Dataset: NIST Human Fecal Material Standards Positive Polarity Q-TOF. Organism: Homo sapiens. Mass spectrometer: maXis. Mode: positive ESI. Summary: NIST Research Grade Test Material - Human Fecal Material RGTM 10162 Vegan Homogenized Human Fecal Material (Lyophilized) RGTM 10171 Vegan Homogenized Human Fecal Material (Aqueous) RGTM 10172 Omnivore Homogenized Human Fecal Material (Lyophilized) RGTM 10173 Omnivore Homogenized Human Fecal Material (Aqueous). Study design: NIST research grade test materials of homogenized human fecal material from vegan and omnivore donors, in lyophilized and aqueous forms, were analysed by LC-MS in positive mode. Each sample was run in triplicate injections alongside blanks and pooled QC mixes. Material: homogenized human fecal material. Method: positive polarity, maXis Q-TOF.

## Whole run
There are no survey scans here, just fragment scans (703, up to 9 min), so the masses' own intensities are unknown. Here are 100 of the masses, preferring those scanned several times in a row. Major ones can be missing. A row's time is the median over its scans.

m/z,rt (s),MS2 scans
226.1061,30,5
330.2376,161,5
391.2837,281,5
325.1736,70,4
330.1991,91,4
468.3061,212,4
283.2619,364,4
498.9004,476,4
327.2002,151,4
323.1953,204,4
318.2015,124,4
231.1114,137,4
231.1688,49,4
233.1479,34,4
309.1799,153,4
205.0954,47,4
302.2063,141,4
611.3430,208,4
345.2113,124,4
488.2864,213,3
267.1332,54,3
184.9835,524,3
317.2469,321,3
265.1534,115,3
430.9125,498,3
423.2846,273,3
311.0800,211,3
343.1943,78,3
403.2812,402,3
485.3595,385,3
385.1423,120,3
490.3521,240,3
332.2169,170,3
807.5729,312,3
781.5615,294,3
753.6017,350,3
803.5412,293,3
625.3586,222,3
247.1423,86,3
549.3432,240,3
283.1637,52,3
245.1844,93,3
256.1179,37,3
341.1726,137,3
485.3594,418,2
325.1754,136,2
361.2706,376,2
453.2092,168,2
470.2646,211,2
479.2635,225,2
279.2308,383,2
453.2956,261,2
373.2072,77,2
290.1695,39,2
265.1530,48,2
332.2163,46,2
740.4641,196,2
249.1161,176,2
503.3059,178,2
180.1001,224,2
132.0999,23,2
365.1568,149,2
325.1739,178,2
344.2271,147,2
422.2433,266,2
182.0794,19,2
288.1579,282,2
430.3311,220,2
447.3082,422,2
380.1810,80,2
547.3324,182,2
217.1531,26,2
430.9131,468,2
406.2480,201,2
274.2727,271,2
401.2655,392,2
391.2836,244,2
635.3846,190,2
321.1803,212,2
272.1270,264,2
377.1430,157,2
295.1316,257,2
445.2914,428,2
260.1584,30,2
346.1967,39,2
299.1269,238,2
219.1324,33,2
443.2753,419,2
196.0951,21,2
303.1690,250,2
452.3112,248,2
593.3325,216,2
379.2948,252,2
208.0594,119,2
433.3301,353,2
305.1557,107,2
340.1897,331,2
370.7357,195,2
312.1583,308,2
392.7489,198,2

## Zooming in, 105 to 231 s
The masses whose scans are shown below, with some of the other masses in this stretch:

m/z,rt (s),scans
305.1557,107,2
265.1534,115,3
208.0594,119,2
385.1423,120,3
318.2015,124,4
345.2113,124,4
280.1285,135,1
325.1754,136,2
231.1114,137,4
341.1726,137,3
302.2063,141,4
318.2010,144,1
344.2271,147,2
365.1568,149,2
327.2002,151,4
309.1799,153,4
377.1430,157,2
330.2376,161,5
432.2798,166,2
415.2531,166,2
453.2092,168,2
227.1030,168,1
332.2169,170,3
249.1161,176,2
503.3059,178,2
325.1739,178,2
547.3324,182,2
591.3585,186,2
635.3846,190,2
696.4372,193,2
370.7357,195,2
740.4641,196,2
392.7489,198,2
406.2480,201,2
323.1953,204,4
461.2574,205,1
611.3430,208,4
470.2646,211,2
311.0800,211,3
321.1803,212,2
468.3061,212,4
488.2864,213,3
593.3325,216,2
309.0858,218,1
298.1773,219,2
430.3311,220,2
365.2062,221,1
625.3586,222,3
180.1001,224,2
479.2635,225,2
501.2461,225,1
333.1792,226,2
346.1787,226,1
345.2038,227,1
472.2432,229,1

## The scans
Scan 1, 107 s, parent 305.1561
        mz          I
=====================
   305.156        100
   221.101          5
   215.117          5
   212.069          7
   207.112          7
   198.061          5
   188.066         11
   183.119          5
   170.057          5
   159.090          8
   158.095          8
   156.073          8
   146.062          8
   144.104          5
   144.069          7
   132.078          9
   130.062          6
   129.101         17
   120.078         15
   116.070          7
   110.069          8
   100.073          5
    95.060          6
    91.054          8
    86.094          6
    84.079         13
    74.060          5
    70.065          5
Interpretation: By mass alone: 116.070 C5H10NO2+, 95.060 C5H7N2+, 91.054 C7H7+, 84.079 C5H10N+, 74.060 C3H8NO+, 70.065 C4H8N+. Candidate ion formulas, none certain: C10H21N6O5+, score 0.08. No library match.

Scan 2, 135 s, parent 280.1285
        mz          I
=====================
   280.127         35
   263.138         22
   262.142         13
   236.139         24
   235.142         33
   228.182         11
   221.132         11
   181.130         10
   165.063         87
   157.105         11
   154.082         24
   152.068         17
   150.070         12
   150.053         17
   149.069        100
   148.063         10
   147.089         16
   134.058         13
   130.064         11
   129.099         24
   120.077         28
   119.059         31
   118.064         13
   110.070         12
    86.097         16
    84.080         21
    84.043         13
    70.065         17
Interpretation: Ion formula probably C13H18N3O4+. This scan alone may not settle the call.
Structure candidates for C13H17N3O4 [M+H]+, most likely first: Cc1ncc(CO)c(C=NN2CCCC2C(=O)O)c1O (in silico) 10% | something else 90%
Annotated peaks: 70.065 C4H8N+ | 84.043 C4H6NO+ | 84.080 C5H10N+ | 86.097 C5H12N+ | 110.070 C5H8N3+ | 118.064 C8H8N+ | 119.059 C7H7N2+ | 130.064 C9H8N+ | 134.058 C8H8NO+ | 147.089 C9H11N2+ | 149.069 C8H9N2O+ | 150.053 C8H8NO2+ | 165.063 C8H9N2O2+ | 280.127 C13H18N3O4+ (precursor)

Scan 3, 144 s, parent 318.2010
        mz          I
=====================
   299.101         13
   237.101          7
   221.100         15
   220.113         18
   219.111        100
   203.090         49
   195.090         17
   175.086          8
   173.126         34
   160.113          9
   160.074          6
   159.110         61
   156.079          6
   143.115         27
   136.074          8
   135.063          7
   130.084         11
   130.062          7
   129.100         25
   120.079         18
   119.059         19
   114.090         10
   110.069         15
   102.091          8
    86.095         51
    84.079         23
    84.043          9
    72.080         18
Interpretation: Ion C14H28N3O5+, likely [M+H]+ of C14H27N3O5; structure open.
Annotated peaks: 72.080 C4H10N+ | 84.043 C4H6NO+ | 84.079 C5H10N+ | 86.095 C5H12N+ | 102.091 C5H12NO+ | 110.069 C5H8N3+ | 114.090 C6H12NO+ | 119.059 C7H7N2+ | 129.100 C6H13N2O+ | 130.084 C6H12NO2+ | 135.063 C5H11O4+ | 136.074 C8H10NO+ | 156.079 C11H10N+ | 159.110 C7H15N2O2+ | 160.074 C10H10NO+ | 173.126 C8H17N2O2+ | 203.090 C9H15O5+ | 219.111 C12H15N2O2+

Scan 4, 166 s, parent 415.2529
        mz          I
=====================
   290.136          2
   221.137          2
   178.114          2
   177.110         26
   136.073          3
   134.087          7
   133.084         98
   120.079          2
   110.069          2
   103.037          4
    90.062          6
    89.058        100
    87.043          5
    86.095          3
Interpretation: Level 3: C18H38O10 | [M+H]+ | Nonaethylene glycol or isomer | OCCOCCOCCOCCOCCOCCOCCOCCOCCO. Compound class: Organic oxygen compounds > Organooxygen compounds.
Annotated peaks: 87.043 C4H7O2+ | 89.058 C4H9O2+ | 133.084 C6H13O3+ | 177.110 C8H17O4+ | 221.137 C10H21O5+

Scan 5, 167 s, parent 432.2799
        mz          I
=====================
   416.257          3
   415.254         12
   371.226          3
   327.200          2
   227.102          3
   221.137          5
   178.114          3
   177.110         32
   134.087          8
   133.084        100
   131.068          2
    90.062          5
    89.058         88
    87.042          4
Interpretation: Comes out with scan 4, and the two masses fit one molecule, C18H38O10, as [M+H]+ there and [M+NH4]+ here. [M+NH4]+ of C18H38O10, probably Nonaethylene glycol, OCCOCCOCCOCCOCCOCCOCCOCCOCCO. Class: Organooxygen compounds.
Structure candidates for C18H38O10 [M+NH4]+, most likely first: Nonaethylene glycol, OCCOCCOCCOCCOCCOCCOCCOCCOCCO 88% | something else 12%
Annotated peaks: 87.042 C4H7O2+ | 89.058 C4H9O2+ from *CCOCCO | 133.084 C6H13O3+ from *CCOCCOCCO | 177.110 C8H17O4+ from *CCOCCOCCOCCO | 221.137 C10H21O5+ from *CCOCCOCCOCCOCCO

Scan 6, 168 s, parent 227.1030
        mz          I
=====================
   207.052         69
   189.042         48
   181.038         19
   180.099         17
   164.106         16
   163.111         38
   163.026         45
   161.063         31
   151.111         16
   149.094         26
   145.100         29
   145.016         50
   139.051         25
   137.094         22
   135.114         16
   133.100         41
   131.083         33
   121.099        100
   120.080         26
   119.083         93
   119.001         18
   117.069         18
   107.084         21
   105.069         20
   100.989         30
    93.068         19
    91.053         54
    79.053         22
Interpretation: By mass alone: 163.111 C11H15O+, 151.111 C10H15O+, 145.100 C11H13+, 133.100 C10H13+, 117.069 C9H9+, 107.084 C8H11+, 105.069 C8H9+, 91.053 C7H7+, 79.053 C6H7+. No formula scored well. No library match.

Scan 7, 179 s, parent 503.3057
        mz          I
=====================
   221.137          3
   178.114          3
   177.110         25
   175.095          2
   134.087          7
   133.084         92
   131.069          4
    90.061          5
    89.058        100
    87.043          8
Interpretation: Putatively undecaethylene glycol (C22H46O12, [M+H]+): OCCOCCOCCOCCOCCOCCOCCOCCOCCOCCOCCO. (Organooxygen compounds).
Annotated peaks: 87.043 C4H7O2+ | 89.058 C4H9O2+ from *CCOCCO | 131.069 C6H11O3+ | 133.084 C6H13O3+ from *CCOCCOCCO | 175.095 C8H15O4+ | 177.110 C8H17O4+ from *CCOCCOCCOCCO | 221.137 C10H21O5+ from *CCOCCOCCOCCOCCO

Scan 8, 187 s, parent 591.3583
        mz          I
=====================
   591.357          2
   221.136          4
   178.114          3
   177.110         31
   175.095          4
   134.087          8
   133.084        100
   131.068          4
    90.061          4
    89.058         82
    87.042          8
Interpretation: C26H54O14, seen as [M+H]+. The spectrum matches HO-PEG13-OH, C(COCCOCCOCCOCCOCCOCCOCCOCCOCCOCCOCCO)OCCO (MSI level 2).
Annotated peaks: 87.042 C4H7O2+ | 89.058 C4H9O2+ from *CCOCCO | 131.068 C6H11O3+ | 133.084 C6H13O3+ from *CCOCCOCCO | 175.095 C8H15O4+ | 177.110 C8H17O4+ from *CCOCCOCCOCCO | 221.136 C10H21O5+ from *CCOCCOCCOCCOCCO | 591.357 C26H55O14+ (precursor)

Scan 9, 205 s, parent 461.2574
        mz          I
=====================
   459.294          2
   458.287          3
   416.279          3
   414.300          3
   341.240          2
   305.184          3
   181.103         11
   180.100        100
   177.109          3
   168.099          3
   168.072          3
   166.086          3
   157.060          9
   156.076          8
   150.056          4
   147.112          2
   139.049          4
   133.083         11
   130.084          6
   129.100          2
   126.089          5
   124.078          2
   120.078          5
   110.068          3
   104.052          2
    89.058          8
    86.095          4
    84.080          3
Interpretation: Ion formula probably C20H37N4O8+. This spectrum alone may not be enough to confirm it.
Structure candidates for C20H36N4O8 [M+H]+, most likely first: CC(C)CC(NC(=O)C(NC(=O)C(CCC(=O)O)NC(=O)C(N)C(C)O)C(C)C)C(=O)O (in silico) 7% | CCC(C)C(NC(=O)C(NC(=O)C(CCC(=O)O)NC(=O)C(N)C(C)O)C(C)C)C(=O)O (in silico) 3% | something else 90%
Annotated peaks: 86.095 C5H12N+ | 89.058 C4H9O2+ | 126.089 C7H12NO+ | 156.076 C6H10N3O2+ | 157.060 C6H9N2O3+ | 180.100 C10H14NO2+

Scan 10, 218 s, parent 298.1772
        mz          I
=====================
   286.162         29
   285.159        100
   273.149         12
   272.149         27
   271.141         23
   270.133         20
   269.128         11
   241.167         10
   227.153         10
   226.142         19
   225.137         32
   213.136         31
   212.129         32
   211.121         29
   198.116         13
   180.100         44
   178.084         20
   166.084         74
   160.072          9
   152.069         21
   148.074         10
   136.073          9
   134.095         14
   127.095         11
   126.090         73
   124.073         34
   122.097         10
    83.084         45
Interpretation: By mass alone: 134.095 C9H12N+, 83.084 C6H11+. No formula scored well. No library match.

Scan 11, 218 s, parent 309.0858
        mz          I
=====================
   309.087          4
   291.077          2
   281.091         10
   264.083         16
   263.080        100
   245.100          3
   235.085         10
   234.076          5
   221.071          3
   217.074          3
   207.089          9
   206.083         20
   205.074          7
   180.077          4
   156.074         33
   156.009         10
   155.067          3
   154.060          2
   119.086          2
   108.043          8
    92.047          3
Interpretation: [M+H]+ of C17H12N2O4, probably Flazin, O=C(O)c1cc2c([nH]c3ccccc32)c(-c2ccc(CO)o2)n1. Class: Harmala alkaloids.
Structure candidates for C17H12N2O4 [M+H]+, most likely first: Flazin, O=C(O)c1cc2c([nH]c3ccccc32)c(-c2ccc(CO)o2)n1 79% | something else 21%
Annotated peaks: 108.043 C6H6NO+ | 180.077 C13H10N+ | 205.074 C14H9N2+ | 206.083 C14H10N2+• | 207.089 C14H11N2+ | 235.085 C15H11N2O+ | 263.080 C16H11N2O2+ | 281.091 C16H13N2O3+ | 309.087 C17H13N2O4+ (precursor)

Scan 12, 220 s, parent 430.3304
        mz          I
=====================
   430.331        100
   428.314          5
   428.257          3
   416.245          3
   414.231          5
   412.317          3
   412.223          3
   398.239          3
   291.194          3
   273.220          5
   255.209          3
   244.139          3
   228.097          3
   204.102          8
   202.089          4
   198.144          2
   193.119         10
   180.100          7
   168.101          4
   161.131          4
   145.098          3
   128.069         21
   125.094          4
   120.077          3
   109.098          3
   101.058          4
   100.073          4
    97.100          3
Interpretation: Ion formula probably C27H44NO3+. This scan alone may not settle the call.
Annotated peaks: 97.100 C7H13+ | 101.058 C5H9O2+ | 125.094 C8H13O+ | 128.069 C6H10NO2+ | 145.098 C11H13+ | 161.131 C12H17+ | 180.100 C10H14NO2+ | 193.119 C12H17O2+ | 255.209 C19H27+ | 273.220 C19H29O+ | 291.194 C18H27O3+ | 412.317 C27H42NO2+ | 430.331 C27H44NO3+ (precursor)

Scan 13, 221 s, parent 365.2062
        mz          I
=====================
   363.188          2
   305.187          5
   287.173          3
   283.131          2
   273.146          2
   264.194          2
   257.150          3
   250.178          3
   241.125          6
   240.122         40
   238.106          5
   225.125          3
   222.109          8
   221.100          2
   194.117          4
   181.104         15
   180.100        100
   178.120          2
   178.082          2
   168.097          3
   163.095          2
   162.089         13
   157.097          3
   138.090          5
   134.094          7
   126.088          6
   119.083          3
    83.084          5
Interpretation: Candidate ion formulas, none certain: C19H29N2O5+, score 0.37. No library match.

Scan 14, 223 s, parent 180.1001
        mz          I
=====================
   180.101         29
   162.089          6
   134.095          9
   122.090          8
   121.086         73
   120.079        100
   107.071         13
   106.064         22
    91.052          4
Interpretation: Ion C10H14NO2+, likely [M+H]+ of C10H13NO2; structure open. Class: Pyridines and derivatives.
Annotated peaks: 106.064 C7H8N+ | 107.071 C7H9N+• | 134.095 C9H12N+ | 162.089 C10H12NO+ | 180.101 C10H14NO2+ (precursor)

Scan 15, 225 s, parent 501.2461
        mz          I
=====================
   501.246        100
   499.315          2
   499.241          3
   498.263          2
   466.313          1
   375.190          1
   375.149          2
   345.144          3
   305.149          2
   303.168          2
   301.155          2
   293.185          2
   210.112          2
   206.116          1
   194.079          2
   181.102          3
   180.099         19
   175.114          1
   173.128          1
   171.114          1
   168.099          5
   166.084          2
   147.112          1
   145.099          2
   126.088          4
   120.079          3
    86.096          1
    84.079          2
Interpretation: By mass alone: 145.099 C11H13+, 86.096 C5H12N+, 84.079 C5H10N+. No formula scored well. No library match.

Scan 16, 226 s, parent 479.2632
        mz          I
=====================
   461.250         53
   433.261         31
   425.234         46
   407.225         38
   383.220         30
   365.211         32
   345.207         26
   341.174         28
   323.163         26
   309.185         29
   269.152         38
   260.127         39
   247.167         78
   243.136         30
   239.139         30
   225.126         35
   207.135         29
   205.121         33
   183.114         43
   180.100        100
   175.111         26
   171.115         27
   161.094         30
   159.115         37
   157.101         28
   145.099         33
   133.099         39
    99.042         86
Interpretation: Ion C26H39O8+, likely [M+H]+ of C26H38O8; structure open.
Structure candidates for C26H38O8 [M+H]+, most likely first: C=C1CC2C(C)(CCC(=O)O)C(C(C)(C)O)CCC2(C)C2C(=O)OC(C)(C(=O)OC)C(=O)C12C 18% | C=C1CC2C(C)(CCC(=O)O)C(C(C)(C)O)CCC2(C)C2(C(=O)OC)C(=O)C(C)(O)C(=O)C12C 4% | something else 78%
Annotated peaks: 99.042 C5H7O2+ | 133.099 C10H13+ | 145.099 C11H13+ | 157.101 C12H13+ | 159.115 C12H15+ | 161.094 C11H13O+ | 171.115 C13H15+ | 175.111 C12H15O+ | 183.114 C14H15+ | 205.121 C13H17O2+ | 207.135 C13H19O2+ | 225.126 C16H17O+ | 239.139 C17H19O+ | 243.136 C16H19O2+ | 247.167 C16H23O2+ | 269.152 C18H21O2+ | 365.211 C17H33O8+ | 383.220 C24H31O4+ | 461.250 C26H37O7+

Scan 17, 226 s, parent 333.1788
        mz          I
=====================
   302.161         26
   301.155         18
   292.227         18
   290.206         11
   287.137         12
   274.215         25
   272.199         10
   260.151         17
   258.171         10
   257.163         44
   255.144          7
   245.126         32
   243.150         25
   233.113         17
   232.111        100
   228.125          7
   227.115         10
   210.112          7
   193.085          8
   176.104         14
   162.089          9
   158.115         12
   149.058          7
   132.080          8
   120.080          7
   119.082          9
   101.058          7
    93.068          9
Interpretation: Ion C18H25N2O4+, likely [M+H]+ of C18H24N2O4; structure open. This scan alone may not settle the call.
Annotated peaks: 93.068 C7H9+ | 101.058 C5H9O2+ | 132.080 C9H10N+ | 149.058 C9H9O2+ | 158.115 C8H16NO2+ | 162.089 C10H12NO+ | 176.104 C11H14NO+ | 210.112 C11H16NO3+ | 227.115 C14H15N2O+ | 232.111 C17H14N+ | 245.126 C14H17N2O2+ | 257.163 C16H21N2O+ | 260.151 C15H20N2O2+• | 287.137 C16H19N2O3+ | 302.161 C17H22N2O3+•

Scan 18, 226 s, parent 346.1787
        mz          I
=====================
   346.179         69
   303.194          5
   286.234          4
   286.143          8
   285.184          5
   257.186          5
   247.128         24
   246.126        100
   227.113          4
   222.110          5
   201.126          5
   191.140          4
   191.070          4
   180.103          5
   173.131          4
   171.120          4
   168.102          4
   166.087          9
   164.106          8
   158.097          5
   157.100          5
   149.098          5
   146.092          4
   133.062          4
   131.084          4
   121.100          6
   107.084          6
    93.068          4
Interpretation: By mass alone: 157.100 C12H13+, 121.100 C9H13+. Candidate ion formulas, none certain: C15H28N3O4S+, score 0.08. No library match.

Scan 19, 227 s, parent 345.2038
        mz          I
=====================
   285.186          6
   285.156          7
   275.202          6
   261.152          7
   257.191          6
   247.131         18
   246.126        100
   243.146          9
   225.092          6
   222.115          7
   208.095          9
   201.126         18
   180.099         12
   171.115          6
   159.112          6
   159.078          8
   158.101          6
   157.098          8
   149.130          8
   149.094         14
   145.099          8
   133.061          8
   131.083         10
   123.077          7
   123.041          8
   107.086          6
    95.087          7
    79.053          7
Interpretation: Ion formula probably C21H29O4+. This scan alone may not settle the call.

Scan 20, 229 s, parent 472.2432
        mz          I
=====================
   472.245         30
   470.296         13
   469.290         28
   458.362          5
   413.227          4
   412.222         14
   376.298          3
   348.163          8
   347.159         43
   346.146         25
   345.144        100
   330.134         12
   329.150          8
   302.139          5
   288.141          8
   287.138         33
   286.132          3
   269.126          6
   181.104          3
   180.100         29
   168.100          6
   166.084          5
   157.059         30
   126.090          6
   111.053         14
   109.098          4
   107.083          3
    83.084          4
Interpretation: Candidate ion formulas, none certain: C25H34N3O6+, score 0.15. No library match.

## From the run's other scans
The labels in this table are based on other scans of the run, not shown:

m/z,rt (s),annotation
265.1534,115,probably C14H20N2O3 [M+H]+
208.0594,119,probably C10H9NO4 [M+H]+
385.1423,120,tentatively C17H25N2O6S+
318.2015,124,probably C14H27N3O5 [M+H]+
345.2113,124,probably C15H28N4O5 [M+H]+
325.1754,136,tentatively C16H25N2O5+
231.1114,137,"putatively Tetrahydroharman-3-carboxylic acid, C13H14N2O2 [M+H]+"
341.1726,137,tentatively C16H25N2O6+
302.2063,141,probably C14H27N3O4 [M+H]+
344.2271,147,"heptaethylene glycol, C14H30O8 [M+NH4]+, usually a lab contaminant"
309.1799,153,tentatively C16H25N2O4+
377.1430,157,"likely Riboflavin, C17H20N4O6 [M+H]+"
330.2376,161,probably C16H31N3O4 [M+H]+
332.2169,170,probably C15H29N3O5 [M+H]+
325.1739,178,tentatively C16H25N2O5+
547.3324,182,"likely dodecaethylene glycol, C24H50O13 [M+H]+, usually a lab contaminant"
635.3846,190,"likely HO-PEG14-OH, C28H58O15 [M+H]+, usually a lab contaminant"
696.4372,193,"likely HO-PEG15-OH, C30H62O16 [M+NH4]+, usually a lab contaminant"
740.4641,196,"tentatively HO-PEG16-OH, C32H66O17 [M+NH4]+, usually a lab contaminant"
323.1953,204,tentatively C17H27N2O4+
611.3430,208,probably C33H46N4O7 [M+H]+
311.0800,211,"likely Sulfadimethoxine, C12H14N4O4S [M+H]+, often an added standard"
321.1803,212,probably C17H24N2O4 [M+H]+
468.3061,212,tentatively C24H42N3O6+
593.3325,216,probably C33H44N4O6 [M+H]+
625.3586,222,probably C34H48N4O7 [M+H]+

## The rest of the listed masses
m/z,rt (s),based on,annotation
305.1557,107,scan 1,unknown
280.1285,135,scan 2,tentatively C13H18N3O4+
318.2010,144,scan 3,probably C14H27N3O5 [M+H]+
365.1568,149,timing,"probably [M+K]+ of the molecule that gives 344.2271 (heptaethylene glycol), usually a lab contaminant"
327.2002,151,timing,"probably [M+H]+ of the molecule that gives 344.2271 (heptaethylene glycol), usually a lab contaminant"
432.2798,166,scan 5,"likely Nonaethylene glycol, C18H38O10 [M+NH4]+, usually a lab contaminant"
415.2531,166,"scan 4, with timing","probably [M+H]+ of the molecule that gives 432.2798 (likely Nonaethylene glycol), usually a lab contaminant"
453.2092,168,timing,"probably [M+K]+ of the molecule that gives 432.2798 (likely Nonaethylene glycol), usually a lab contaminant"
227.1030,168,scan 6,unknown
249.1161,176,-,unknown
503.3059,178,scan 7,"putatively undecaethylene glycol, C22H46O12 [M+H]+, usually a lab contaminant"
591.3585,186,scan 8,"putatively HO-PEG13-OH, C26H54O14 [M+H]+, usually a lab contaminant"
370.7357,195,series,"probably an ethoxylated polymer, one of a series with steps of C2H4O"
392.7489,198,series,"probably an ethoxylated polymer, one of a series with steps of C2H4O"
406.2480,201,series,"probably an ethoxylated polymer, one of a series with steps of C2H4O"
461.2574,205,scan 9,tentatively C20H37N4O8+
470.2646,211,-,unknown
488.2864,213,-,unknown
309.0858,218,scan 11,"likely Flazin, C17H12N2O4 [M+H]+"
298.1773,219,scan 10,unknown
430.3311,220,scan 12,tentatively C27H44NO3+
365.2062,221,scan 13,unknown
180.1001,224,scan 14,probably C10H13NO2 [M+H]+
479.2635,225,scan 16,probably C26H38O8 [M+H]+
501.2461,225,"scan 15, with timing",probably [M+Na]+ of the molecule that gives 479.2635 (C26H38O8)
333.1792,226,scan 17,probably C18H24N2O4 [M+H]+
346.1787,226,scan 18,unknown
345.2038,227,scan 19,tentatively C21H29O4+
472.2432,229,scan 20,unknown

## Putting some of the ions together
- At 147 s, 3 masses probably come from one molecule, heptaethylene glycol (C14H30O8), usually a lab contaminant: 344.2271 [M+NH4]+, 327.2002 [M+H]+ and 365.1568 [M+K]+.
- At 166 s, 3 masses probably come from one molecule, likely Nonaethylene glycol (C18H38O10), usually a lab contaminant: 432.2798 [M+NH4]+, 415.2531 [M+H]+ and 453.2092 [M+K]+.
- At 225 s, 2 masses probably come from one molecule, C26H38O8: 479.2635 [M+H]+ and 501.2461 [M+Na]+.